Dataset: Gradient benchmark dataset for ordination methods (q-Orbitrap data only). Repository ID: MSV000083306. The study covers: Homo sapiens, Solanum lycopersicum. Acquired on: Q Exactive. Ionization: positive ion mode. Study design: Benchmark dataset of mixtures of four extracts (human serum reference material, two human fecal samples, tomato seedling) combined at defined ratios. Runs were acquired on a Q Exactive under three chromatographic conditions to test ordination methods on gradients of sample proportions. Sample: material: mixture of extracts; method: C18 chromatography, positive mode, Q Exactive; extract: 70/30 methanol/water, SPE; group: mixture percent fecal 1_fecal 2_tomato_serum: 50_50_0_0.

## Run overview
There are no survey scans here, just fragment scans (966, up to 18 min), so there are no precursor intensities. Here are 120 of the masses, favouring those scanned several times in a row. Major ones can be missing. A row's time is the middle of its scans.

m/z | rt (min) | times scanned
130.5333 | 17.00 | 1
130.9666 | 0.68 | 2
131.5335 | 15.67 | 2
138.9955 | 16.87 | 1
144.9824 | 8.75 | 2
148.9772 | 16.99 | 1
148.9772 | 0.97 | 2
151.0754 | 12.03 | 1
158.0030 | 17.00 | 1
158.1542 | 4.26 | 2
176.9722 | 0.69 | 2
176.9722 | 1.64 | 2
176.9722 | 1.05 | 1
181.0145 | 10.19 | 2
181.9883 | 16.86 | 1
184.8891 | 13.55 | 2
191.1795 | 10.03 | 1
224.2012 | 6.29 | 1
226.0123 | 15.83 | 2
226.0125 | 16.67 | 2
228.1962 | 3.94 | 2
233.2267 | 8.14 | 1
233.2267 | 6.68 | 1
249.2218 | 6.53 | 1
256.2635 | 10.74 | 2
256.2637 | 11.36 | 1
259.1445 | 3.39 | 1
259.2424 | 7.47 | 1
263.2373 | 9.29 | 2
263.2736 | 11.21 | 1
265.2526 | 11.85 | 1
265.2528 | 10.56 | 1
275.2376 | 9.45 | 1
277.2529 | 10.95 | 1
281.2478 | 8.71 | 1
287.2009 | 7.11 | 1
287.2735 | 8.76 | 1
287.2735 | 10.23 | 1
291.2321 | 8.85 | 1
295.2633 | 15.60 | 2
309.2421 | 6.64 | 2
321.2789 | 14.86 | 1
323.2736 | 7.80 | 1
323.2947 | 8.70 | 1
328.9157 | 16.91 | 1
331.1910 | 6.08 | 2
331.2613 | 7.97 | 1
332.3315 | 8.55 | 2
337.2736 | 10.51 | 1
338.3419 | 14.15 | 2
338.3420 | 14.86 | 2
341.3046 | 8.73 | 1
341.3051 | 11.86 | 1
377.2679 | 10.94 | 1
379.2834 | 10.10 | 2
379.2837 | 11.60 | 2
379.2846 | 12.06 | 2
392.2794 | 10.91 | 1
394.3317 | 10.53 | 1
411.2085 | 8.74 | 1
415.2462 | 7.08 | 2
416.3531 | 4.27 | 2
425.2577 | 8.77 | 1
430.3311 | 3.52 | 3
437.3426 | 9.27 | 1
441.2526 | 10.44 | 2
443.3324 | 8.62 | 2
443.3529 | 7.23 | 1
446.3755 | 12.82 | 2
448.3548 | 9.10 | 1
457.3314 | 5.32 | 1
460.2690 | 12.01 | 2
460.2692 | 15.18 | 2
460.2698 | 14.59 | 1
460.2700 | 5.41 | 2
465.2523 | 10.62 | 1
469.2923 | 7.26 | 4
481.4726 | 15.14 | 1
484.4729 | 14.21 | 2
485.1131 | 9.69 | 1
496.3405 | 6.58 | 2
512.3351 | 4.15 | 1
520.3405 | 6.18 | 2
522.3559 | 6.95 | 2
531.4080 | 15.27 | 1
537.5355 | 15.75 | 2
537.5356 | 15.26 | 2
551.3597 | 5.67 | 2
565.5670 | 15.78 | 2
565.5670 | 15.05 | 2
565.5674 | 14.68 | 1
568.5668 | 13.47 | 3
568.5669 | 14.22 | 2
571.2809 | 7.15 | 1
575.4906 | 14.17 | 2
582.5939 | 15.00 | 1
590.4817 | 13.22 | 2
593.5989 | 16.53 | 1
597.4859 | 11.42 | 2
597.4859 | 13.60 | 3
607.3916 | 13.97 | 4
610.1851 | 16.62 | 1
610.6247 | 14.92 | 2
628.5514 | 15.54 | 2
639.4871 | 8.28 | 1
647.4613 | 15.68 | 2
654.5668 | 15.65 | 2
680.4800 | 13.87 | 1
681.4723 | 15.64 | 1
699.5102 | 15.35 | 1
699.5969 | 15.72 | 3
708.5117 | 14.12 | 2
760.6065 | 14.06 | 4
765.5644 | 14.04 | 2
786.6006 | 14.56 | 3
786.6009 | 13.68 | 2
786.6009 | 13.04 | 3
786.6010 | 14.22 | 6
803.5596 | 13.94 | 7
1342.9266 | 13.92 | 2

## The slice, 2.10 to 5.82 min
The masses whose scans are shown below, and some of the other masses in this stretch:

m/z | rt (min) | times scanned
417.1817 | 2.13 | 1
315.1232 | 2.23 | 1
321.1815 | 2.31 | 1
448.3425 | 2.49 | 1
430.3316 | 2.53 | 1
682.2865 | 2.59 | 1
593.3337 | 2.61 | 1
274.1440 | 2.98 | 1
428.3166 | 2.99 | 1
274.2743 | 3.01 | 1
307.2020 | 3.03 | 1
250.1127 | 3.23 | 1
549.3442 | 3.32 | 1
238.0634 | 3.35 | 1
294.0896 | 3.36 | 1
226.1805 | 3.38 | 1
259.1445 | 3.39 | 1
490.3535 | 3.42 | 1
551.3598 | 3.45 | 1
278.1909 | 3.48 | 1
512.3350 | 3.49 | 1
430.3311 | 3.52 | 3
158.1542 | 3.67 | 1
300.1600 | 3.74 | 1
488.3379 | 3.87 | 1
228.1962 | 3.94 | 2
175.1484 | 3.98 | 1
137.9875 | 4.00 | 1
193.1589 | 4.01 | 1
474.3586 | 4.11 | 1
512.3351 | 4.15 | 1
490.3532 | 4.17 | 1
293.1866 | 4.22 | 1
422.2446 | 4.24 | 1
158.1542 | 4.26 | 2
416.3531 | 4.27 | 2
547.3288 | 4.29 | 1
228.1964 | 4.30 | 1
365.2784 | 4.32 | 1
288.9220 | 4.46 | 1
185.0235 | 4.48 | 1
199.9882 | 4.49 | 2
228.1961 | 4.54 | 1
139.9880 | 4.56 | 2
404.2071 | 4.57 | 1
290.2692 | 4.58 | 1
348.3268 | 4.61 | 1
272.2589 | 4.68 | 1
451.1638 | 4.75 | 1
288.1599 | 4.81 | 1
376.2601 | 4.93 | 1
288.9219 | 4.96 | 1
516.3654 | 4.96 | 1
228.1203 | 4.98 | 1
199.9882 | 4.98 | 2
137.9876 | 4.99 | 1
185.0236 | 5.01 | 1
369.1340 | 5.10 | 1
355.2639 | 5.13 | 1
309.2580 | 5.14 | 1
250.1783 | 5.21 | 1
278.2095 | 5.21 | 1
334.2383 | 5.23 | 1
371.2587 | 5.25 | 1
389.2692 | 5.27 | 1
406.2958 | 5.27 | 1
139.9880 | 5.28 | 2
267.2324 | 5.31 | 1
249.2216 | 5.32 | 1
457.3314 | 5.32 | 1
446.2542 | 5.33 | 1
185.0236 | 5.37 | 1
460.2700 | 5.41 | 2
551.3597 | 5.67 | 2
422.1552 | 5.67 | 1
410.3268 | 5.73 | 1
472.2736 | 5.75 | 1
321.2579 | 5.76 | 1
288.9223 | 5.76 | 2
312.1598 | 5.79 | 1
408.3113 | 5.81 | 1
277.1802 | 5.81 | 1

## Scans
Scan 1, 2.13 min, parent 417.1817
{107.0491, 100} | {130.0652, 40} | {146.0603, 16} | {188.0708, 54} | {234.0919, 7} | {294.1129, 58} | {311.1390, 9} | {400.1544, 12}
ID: Likely formula C25H24N2O4 ([M+H]+, ion C25H25N2O4+). Estimated probability 0.97.
Peak formulas, by exact mass: 107.0491 C7H7O+; 130.0652 C9H8N+; 146.0603 C9H8NO+; 188.0708 C11H10NO2+; 234.0919 C16H12NO+; 294.1129 C18H16NO3+; 311.1390 C18H19N2O3+; 400.1544 C25H22NO4+ loss of NH3

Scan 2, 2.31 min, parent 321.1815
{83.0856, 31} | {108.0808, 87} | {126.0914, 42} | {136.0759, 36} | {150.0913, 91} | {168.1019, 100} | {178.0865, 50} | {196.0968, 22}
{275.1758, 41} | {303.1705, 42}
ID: Likely formula C17H24N2O4 ([M+H]+, ion C17H25N2O4+). Estimated probability 0.91.
Peak formulas, by exact mass: 83.0856 C6H11+; 108.0808 C7H10N+; 126.0914 C7H12NO+; 136.0759 C8H10NO+; 150.0913 C9H12NO+; 168.1019 C9H14NO2+; 178.0865 C10H12NO2+; 196.0968 C10H14NO3+; 275.1758 C16H23N2O2+ loss of CH2O2; 303.1705 C17H23N2O3+ loss of H2O

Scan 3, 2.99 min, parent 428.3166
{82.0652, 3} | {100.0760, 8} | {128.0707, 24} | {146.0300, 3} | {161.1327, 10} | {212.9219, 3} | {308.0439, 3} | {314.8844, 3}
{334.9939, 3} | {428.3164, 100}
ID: Composition C27H42NO3+; not identified further. Estimated probability 0.90.
Possible structures for C27H41NO3 [M+H]+ (probability): 11% COCC1(O)CCC2(C)C(CCC3C2CCC2(C)C(C(=O)Cn4cccc4)CCC32)C1; 89% not listed
Peak formulas, by exact mass: 82.0652 C5H8N+; 100.0760 C5H10NO+; 128.0707 C6H10NO2+; 161.1327 C12H17+; 428.3164 C27H42NO3+ precursor

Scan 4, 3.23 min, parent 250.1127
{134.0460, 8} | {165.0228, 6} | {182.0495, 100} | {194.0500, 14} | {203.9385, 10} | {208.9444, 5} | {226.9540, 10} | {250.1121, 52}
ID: Likely formula C11H15N5S ([M+H]+, ion C11H16N5S+). Estimated probability 0.95.
Possible structures for C11H15N5S [M+H]+ (probability): 35% N-(3-methylbut-2-enyl)-2-methylsulfanyl-7H-purin-6-amine, CSc1nc(NCC=C(C)C)c2[nH]cnc2n1; 65% not listed
Peak formulas, by exact mass: 134.0460 C5H4N5+; 165.0228 C6H5N4S+ loss of C5H11N; 182.0495 C6H8N5S+ loss of C5H8; 194.0500 C7H8N5S+ loss of C4H8; 250.1121 C11H16N5S+ precursor

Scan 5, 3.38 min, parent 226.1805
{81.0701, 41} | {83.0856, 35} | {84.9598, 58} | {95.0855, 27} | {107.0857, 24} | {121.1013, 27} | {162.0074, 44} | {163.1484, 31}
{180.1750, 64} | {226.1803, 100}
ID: Best ion formula, uncertain: C13H24NO2+. Estimated probability 0.80.
Peak formulas, by exact mass: 81.0701 C6H9+; 83.0856 C6H11+; 95.0855 C7H11+; 107.0857 C8H11+; 121.1013 C9H13+; 163.1484 C12H19+ loss of CH5NO2; 180.1750 C12H22N+ loss of CH2O2; 226.1803 C13H24NO2+ precursor

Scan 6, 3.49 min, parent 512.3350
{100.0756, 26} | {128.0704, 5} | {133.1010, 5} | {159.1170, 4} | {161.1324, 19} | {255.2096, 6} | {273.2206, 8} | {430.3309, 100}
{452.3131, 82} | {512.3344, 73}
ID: Likely formula C29H47NO5 ([M+Na]+, ion C29H47NNaO5+). Estimated probability 0.95.
Possible structures for C29H47NO5 [M+Na]+ (probability): 15% CC(=O)OC1CC(CO)CNC12OC1CC3C4CCC5CC(O)CCC5(C)C4CCC3(C)C1C2C (in silico); 6% CC(=O)OC1CCC2(C)C(CCC3C2CCC2(C)C3CC3OC4(NCC(CO)CC4O)C(C)C32)C1 (in silico); 79% not listed
Peak formulas, by exact mass: 100.0756 C5H10NO+; 128.0704 C6H10NO2+; 133.1010 C10H13+; 159.1170 C12H15+; 161.1324 C12H17+; 273.2206 C19H29O+; 452.3131 C27H43NNaO3+ loss of C2H4O2; 512.3344 C29H47NNaO5+ precursor

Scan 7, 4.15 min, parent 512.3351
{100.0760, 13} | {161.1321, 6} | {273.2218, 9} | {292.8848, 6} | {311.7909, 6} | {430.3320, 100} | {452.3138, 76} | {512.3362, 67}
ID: Likely formula C29H47NO5 ([M+Na]+, ion C29H47NNaO5+). Estimated probability 0.95.
Possible structures for C29H47NO5 [M+Na]+ (probability): 15% CC(=O)OC1CC(CO)CNC12OC1CC3C4CCC5CC(O)CCC5(C)C4CCC3(C)C1C2C (in silico); 6% CC(=O)OC1CCC2(C)C(CCC3C2CCC2(C)C3CC3OC4(NCC(CO)CC4O)C(C)C32)C1 (in silico); 79% not listed
Peak formulas, by exact mass: 100.0760 C5H10NO+; 161.1321 C12H17+; 273.2218 C19H29O+; 430.3320 C27H44NO3+ loss of C2H3NaO2; 452.3138 C27H43NNaO3+ loss of C2H4O2; 512.3362 C29H47NNaO5+ precursor

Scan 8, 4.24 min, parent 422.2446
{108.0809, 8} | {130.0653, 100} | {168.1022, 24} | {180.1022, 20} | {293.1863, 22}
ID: Likely formula C25H31N3O3 ([M+H]+, ion C25H32N3O3+). Estimated probability 0.89.
Peak formulas, by exact mass: 108.0809 C7H10N+; 130.0653 C9H8N+; 168.1022 C9H14NO2+; 180.1022 C10H14NO2+; 293.1863 C16H25N2O3+

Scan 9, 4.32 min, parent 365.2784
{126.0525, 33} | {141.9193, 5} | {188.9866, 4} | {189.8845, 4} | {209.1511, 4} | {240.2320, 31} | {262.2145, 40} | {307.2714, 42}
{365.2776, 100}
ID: [M+Na]+ of C19H38N2O3; probably Lauramidopropyl betaine, CCCCCCCCCCCC(=O)NCCC[N+](C)(C)CC(=O)[O-] or a near isomer. Estimated probability 0.70.
Peak formulas, by exact mass: 126.0525 C4H9NNaO2+; 209.1511 C11H22NaO2+; 240.2320 C15H30NO+; 262.2145 C15H29NNaO+; 307.2714 C17H36N2NaO+ loss of C2H2O2; 365.2776 C19H38N2NaO3+ precursor

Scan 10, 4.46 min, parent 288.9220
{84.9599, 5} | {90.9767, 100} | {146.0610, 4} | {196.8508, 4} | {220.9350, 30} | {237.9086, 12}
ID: Reads as inorganic or metal-containing ion. Estimated probability 0.80.

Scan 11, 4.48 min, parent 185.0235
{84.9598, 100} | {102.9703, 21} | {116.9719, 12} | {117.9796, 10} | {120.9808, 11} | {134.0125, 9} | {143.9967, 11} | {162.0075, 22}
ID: Reads as calcium adduct ion (CaC5H9N2O3+). Estimated probability 0.93.

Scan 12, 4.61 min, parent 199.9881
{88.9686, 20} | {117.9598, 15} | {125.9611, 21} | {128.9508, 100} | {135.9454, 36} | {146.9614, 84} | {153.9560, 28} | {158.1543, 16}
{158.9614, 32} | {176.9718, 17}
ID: Reads as inorganic or metal-containing ion. Estimated probability 0.80.

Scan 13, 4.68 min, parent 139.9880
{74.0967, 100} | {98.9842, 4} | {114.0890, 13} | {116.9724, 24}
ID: Reads as inorganic or metal-containing ion. This scan alone may not settle the call. Estimated probability 0.78.

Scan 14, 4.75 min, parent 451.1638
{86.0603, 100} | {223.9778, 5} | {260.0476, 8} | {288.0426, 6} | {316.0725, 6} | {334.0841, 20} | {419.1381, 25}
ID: Likely formula C22H27ClN2O6 ([M+H]+, ion C22H28ClN2O6+). Estimated probability 0.99.
Possible structures for C22H27ClN2O6 [M+H]+ (probability): 22% CCOC(=O)C1=C(COCCNC(C)=O)N=C(C)C(C(=O)OC)C1c1ccccc1Cl (in silico); 78% not listed
Peak formulas, by exact mass: 86.0603 C4H8NO+; 260.0476 C14H11ClNO2+; 288.0426 C15H11ClNO3+; 316.0725 C17H15ClNO3+; 334.0841 C17H17ClNO4+; 419.1381 C21H24ClN2O5+ loss of CH4O

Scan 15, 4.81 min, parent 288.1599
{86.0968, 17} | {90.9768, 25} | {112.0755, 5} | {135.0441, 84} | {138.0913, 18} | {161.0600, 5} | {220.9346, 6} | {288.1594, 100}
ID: [M+H]+ of C17H21NO3, probably Piperanine, O=C(C=CCCc1ccc2c(c1)OCO2)N1CCCCC1. Estimated probability 0.85.
Possible structures for C17H21NO3 [M+H]+ (probability): 85% Piperanine, O=C(C=CCCc1ccc2c(c1)OCO2)N1CCCCC1; 15% not listed
Peak formulas, by exact mass: 86.0968 C5H12N+ (piece *N1CCCCC1); 112.0755 C6H10NO+ (piece *C(=O)N1CCCCC1); 135.0441 C8H7O2+ methylenedioxybenzyl or methoxybenzoyl; 138.0913 C8H12NO+ (piece *C=CC(=O)N1CCCCC1); 161.0600 C10H9O2+; 288.1594 C17H22NO3+ precursor

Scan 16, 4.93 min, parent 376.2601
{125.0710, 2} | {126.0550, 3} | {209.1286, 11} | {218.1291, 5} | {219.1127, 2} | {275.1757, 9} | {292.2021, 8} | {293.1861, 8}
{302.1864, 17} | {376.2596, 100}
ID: Composition C21H34N3O3+; not identified further. Estimated probability 0.94.
Peak formulas, by exact mass: 125.0710 C6H9N2O+; 126.0550 C6H8NO2+; 209.1286 C11H17N2O2+; 218.1291 C12H16N3O+; 219.1127 C12H15N2O2+; 275.1757 C16H23N2O2+; 292.2021 C16H26N3O2+ loss of C5H8O; 293.1861 C16H25N2O3+ loss of C5H9N; 302.1864 C17H24N3O2+ loss of C4H10O; 376.2596 C21H34N3O3+ precursor

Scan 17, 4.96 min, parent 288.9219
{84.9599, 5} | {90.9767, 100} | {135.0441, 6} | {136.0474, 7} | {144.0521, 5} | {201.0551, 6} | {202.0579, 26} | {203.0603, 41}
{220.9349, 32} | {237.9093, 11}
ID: Reads as inorganic or metal-containing ion. This scan alone may not settle the call. Estimated probability 0.78.

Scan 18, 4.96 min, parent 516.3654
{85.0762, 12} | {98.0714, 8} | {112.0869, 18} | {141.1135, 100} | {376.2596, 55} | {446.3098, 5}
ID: By mass alone: 141.1135 C6H13N4+, 112.0869 C5H10N3+, 98.0714 C4H8N3+, 85.0762 C4H9N2+.

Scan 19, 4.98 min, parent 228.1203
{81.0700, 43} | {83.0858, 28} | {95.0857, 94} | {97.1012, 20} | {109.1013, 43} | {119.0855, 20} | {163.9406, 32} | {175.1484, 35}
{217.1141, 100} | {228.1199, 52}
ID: By mass alone: 97.1012 C7H13+, 83.0858 C6H11+.

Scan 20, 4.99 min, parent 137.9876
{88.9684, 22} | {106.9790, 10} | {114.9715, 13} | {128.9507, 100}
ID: Reads as inorganic or metal-containing ion. Estimated probability 0.80.

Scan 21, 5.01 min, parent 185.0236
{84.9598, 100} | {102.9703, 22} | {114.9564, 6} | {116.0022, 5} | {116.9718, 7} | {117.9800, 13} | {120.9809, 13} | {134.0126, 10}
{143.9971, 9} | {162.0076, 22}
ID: Reads as calcium adduct ion (CaC5H9N2O3+). Estimated probability 0.93.

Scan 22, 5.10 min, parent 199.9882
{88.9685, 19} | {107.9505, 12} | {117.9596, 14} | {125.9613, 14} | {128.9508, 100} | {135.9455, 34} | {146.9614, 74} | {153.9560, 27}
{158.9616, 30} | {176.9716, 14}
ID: Reads as inorganic or metal-containing ion. Estimated probability 0.80.

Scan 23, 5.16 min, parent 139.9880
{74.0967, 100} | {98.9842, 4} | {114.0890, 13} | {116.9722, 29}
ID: Reads as inorganic or metal-containing ion. This scan alone may not settle the call. Estimated probability 0.78.

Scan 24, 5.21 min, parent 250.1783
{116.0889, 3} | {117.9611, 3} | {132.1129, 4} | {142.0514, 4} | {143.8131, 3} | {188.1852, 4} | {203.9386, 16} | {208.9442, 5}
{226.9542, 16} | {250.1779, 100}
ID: Reads as inorganic or metal-containing ion. This scan alone may not settle the call. Estimated probability 0.78.

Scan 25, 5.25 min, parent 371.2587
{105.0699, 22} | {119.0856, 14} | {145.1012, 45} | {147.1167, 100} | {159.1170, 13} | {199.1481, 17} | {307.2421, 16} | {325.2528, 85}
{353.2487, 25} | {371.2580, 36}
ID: Composition C24H35O3+; not identified further. Estimated probability 1.00. Class: Steroids and steroid derivatives. May be an in-source fragment.
Peak formulas, by exact mass: 105.0699 C8H9+; 119.0856 C9H11+; 145.1012 C11H13+; 147.1167 C11H15+; 159.1170 C12H15+; 199.1481 C15H19+; 307.2421 C23H31+ loss of CH2O2 + H2O; 325.2528 C23H33O+ loss of CH2O2; 353.2487 C24H33O2+ loss of H2O; 371.2580 C24H35O3+ precursor

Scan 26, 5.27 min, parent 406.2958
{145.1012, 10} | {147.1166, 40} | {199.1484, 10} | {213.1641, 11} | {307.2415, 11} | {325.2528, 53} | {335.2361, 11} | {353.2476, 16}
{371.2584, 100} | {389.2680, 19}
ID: Composition C24H40NO4+; not identified further. Estimated probability 1.00. Class: Steroids and steroid derivatives.
Peak formulas, by exact mass: 145.1012 C11H13+; 147.1166 C11H15+; 199.1484 C15H19+; 213.1641 C16H21+; 307.2415 C23H31+; 325.2528 C23H33O+; 335.2361 C24H31O+; 353.2476 C24H33O2+ loss of 2 H2O + NH3; 371.2584 C24H35O3+ loss of H2O + NH3; 389.2680 C24H37O4+ loss of NH3

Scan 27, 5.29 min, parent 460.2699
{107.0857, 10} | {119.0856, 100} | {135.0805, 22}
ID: Level 4: C26H38NO6+.
Peak formulas, by exact mass: 107.0857 C8H11+; 119.0856 C9H11+; 135.0805 C9H11O+

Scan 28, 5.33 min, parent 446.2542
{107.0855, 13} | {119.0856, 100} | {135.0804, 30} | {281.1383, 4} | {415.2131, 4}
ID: Likely formula C25H32O6 ([M+NH4]+, ion C25H36NO6+). Estimated probability 0.90.
Possible structures for C25H32O6 [M+NH4]+ (probability): 13% Cc1ccc(C2OC(C(O)CO)C3OC(c4ccc(C)c(C)c4)OC(C)C3O2)cc1C; 9% Cc1ccc(C2OC3COC(c4ccc(C(C)C)cc4)OC3C(C(O)CO)O2)cc1C; 5% Cc1ccc(C2OCC3OC(c4ccc(C(C)C)cc4)OC(C(O)CO)C3O2)cc1C; 73% not listed
Peak formulas, by exact mass: 107.0855 C8H11+; 119.0856 C9H11+; 135.0804 C9H11O+; 281.1383 C15H21O5+; 415.2131 C24H31O6+ loss of CH5N

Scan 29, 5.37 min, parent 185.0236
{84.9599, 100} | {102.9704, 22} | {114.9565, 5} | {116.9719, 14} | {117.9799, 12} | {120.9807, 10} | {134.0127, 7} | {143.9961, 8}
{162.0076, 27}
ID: Reads as calcium adduct ion (CaC5H9N2O3+). Estimated probability 0.93.

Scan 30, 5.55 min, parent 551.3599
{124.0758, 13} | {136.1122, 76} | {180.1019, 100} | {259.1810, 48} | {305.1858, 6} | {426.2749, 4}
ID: By mass alone: 136.1122 C9H14N+, 124.0758 C7H10NO+.

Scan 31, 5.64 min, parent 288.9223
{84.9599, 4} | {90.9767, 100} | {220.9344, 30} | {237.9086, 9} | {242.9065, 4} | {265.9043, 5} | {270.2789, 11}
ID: Reads as inorganic or metal-containing ion. Estimated probability 0.80.

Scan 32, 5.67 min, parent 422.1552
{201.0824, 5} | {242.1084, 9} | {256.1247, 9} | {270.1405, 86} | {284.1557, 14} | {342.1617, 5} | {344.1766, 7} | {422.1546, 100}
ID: [M+H]+ of C20H24FN3O4S; a weak lead is CC(C)c1nc(N(C)S(C)(=O)=O)nc(-c2ccc(F)cc2)c1C=CC1OCCO1 or something close to it. Estimated probability 0.52.
Peak formulas, by exact mass: 201.0824 C12H10FN2+; 242.1084 C14H13FN3+; 256.1247 C15H15FN3+; 270.1405 C16H17FN3+; 284.1557 C17H19FN3+; 342.1617 C19H21FN3O2+ loss of CH4O2S; 344.1766 C19H23FN3O2+ loss of CH2O2S; 422.1546 C20H25FN3O4S+ precursor

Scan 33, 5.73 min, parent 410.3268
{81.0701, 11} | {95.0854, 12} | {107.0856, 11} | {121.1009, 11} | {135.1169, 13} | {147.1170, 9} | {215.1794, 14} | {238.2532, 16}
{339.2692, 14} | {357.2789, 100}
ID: Level 3: C24H40O4 | [M+NH4]+ | Deoxycholic acid or isomer | CC(CCC(=O)O)C1CCC2C3CCC4CC(O)CCC4(C)C3CC(O)C12C Could also be ChenoDeoxyCholic acid (CC(CCC(=O)O)C1CCC2C3C(O)CC4CC(O)CCC4(C)C3CCC12C).
Peak formulas, by exact mass: 81.0701 C6H9+; 95.0854 C7H11+; 107.0856 C8H11+; 121.1009 C9H13+; 135.1169 C10H15+; 147.1170 C11H15+; 215.1794 C16H23+; 339.2692 C24H35O+; 357.2789 C24H37O2+ loss of 2 H2O + NH3

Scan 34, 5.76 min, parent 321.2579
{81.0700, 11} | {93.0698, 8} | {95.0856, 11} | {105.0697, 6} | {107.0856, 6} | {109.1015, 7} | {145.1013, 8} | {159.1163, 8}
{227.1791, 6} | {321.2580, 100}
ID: Best ion formula, uncertain: C24H33+. Estimated probability 0.78.
Possible structures for C24H32 [M+H]+ (probability): 13% C=C1C=CC2(C)C(=C1)CCC1C2=CCC2(C)C(C(=C)CC)CCC12; 4% C=C1C=C2CCC3C(CCC4(CC)C(C#CC)=CCC34)C2(C)CC1; 83% not listed
Peak formulas, by exact mass: 81.0700 C6H9+; 93.0698 C7H9+; 95.0856 C7H11+; 105.0697 C8H9+; 107.0856 C8H11+; 109.1015 C8H13+; 145.1013 C11H13+; 159.1163 C12H15+; 227.1791 C17H23+ loss of C7H10; 321.2580 C24H33+ precursor

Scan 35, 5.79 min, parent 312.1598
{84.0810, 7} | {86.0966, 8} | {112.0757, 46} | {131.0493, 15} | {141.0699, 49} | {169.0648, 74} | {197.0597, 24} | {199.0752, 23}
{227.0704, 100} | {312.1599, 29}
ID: [M+H]+ of C19H21NO3; a weak lead is Piperettine, O=C(C=CC=CC=Cc1ccc2c(c1)OCO2)N1CCCCC1 or something close to it. Estimated probability 0.53.
Possible structures for C19H21NO3 [M+H]+ (probability): 41% Piperettine, O=C(C=CC=CC=Cc1ccc2c(c1)OCO2)N1CCCCC1; 59% not listed
Peak formulas, by exact mass: 84.0810 C5H10N+; 86.0966 C5H12N+; 112.0757 C6H10NO+; 131.0493 C9H7O+; 141.0699 C11H9+; 169.0648 C12H9O+; 197.0597 C13H9O2+; 199.0752 C13H11O2+; 227.0704 C14H11O3+ loss of C5H11N; 312.1599 C19H22NO3+ precursor

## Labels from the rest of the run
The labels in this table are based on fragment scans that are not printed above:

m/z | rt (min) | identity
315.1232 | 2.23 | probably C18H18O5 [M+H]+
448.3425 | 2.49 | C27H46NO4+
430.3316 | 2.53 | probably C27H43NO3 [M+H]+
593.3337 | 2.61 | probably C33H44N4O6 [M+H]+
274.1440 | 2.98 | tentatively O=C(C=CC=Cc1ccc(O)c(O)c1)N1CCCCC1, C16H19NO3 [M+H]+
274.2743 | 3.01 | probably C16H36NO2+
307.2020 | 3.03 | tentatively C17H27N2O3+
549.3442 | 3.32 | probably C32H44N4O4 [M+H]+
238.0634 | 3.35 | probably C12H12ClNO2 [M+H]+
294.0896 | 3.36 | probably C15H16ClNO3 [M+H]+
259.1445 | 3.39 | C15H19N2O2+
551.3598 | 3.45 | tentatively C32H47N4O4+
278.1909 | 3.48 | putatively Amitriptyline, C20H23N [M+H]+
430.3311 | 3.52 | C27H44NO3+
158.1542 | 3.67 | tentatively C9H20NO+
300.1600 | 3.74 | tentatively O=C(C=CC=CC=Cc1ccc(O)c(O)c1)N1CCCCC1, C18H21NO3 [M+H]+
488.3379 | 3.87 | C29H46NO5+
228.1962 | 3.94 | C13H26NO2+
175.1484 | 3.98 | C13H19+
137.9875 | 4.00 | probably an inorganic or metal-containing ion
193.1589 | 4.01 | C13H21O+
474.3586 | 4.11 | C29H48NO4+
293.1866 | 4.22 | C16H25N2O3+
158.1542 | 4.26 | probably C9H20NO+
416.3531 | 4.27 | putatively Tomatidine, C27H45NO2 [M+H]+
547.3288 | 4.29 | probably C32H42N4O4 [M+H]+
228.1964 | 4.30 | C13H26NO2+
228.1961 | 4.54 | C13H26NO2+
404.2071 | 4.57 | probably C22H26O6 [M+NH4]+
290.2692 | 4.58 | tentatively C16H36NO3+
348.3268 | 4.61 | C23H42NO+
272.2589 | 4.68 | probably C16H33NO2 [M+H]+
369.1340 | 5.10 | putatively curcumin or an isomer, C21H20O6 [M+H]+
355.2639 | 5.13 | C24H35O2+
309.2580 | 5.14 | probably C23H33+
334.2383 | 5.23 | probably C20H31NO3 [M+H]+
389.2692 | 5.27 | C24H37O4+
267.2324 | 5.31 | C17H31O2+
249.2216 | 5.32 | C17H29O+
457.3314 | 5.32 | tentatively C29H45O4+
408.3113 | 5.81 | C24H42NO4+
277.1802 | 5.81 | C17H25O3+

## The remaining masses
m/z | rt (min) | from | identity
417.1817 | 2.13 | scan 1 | probably C25H24N2O4 [M+H]+
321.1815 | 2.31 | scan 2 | probably C17H24N2O4 [M+H]+
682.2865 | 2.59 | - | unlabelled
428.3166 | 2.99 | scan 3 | C27H42NO3+
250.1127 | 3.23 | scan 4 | probably C11H15N5S [M+H]+
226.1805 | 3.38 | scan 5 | tentatively C13H24NO2+
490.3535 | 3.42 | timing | probably [M+H]+ of the molecule that gives 512.3350 (C29H47NO5)
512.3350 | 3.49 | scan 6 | probably C29H47NO5 [M+Na]+
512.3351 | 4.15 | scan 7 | probably C29H47NO5 [M+Na]+
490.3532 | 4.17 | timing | probably [M+H]+ of the molecule that gives 512.3351 (C29H47NO5)
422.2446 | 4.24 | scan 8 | probably C25H31N3O3 [M+H]+
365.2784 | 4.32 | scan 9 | likely Lauramidopropyl betaine or an isomer, C19H38N2O3 [M+Na]+, usually a lab contaminant
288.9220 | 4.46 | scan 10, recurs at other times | probably an inorganic or metal-containing ion (perhaps background, or a peak's tail)
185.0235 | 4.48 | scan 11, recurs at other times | probably a calcium adduct ion (perhaps background, or a peak's tail)
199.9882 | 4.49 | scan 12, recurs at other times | probably an inorganic or metal-containing ion (perhaps background, or a peak's tail)
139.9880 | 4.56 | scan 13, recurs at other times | probably an inorganic or metal-containing ion (perhaps background, or a peak's tail)
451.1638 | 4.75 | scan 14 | probably C22H27ClN2O6 [M+H]+
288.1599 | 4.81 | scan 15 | likely Piperanine, C17H21NO3 [M+H]+
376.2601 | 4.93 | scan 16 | C21H34N3O3+
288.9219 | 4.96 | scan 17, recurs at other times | probably an inorganic or metal-containing ion (perhaps background, or a peak's tail)
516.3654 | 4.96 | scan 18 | unlabelled
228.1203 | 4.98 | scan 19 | unlabelled
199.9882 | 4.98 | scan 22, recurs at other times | probably an inorganic or metal-containing ion (perhaps background, or a peak's tail)
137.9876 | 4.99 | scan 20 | probably an inorganic or metal-containing ion
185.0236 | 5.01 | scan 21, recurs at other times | probably a calcium adduct ion (perhaps background, or a peak's tail)
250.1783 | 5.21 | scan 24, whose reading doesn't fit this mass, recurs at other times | unlabelled (perhaps background, or a peak's tail)
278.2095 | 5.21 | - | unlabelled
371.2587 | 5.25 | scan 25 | C24H35O3+
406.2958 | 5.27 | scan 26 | C24H40NO4+
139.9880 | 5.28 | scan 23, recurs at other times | probably an inorganic or metal-containing ion (perhaps background, or a peak's tail)
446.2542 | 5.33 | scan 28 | probably C25H32O6 [M+NH4]+
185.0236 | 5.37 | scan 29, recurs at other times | probably a calcium adduct ion (perhaps background, or a peak's tail)
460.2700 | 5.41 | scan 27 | C26H38NO6+
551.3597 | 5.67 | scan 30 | unlabelled
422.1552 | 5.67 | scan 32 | tentatively CC(C)c1nc(N(C)S(C)(=O)=O)nc(-c2ccc(F)cc2)c1C=CC1OCCO1 or an isomer, C20H24FN3O4S [M+H]+
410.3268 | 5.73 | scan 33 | tentatively Deoxycholic acid or an isomer, C24H40O4 [M+NH4]+
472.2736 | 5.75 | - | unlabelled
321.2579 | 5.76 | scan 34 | tentatively C24H33+
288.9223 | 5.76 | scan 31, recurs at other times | probably an inorganic or metal-containing ion (perhaps background, or a peak's tail)
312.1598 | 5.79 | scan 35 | tentatively Piperettine or an isomer, C19H21NO3 [M+H]+

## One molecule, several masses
- At 3.49 min, 2 masses probably come from one molecule, C29H47NO5: 512.3350 [M+Na]+ and 490.3535 [M+H]+.
- At 4.15 min, 2 masses probably come from one molecule, C29H47NO5: 512.3351 [M+Na]+ and 490.3532 [M+H]+.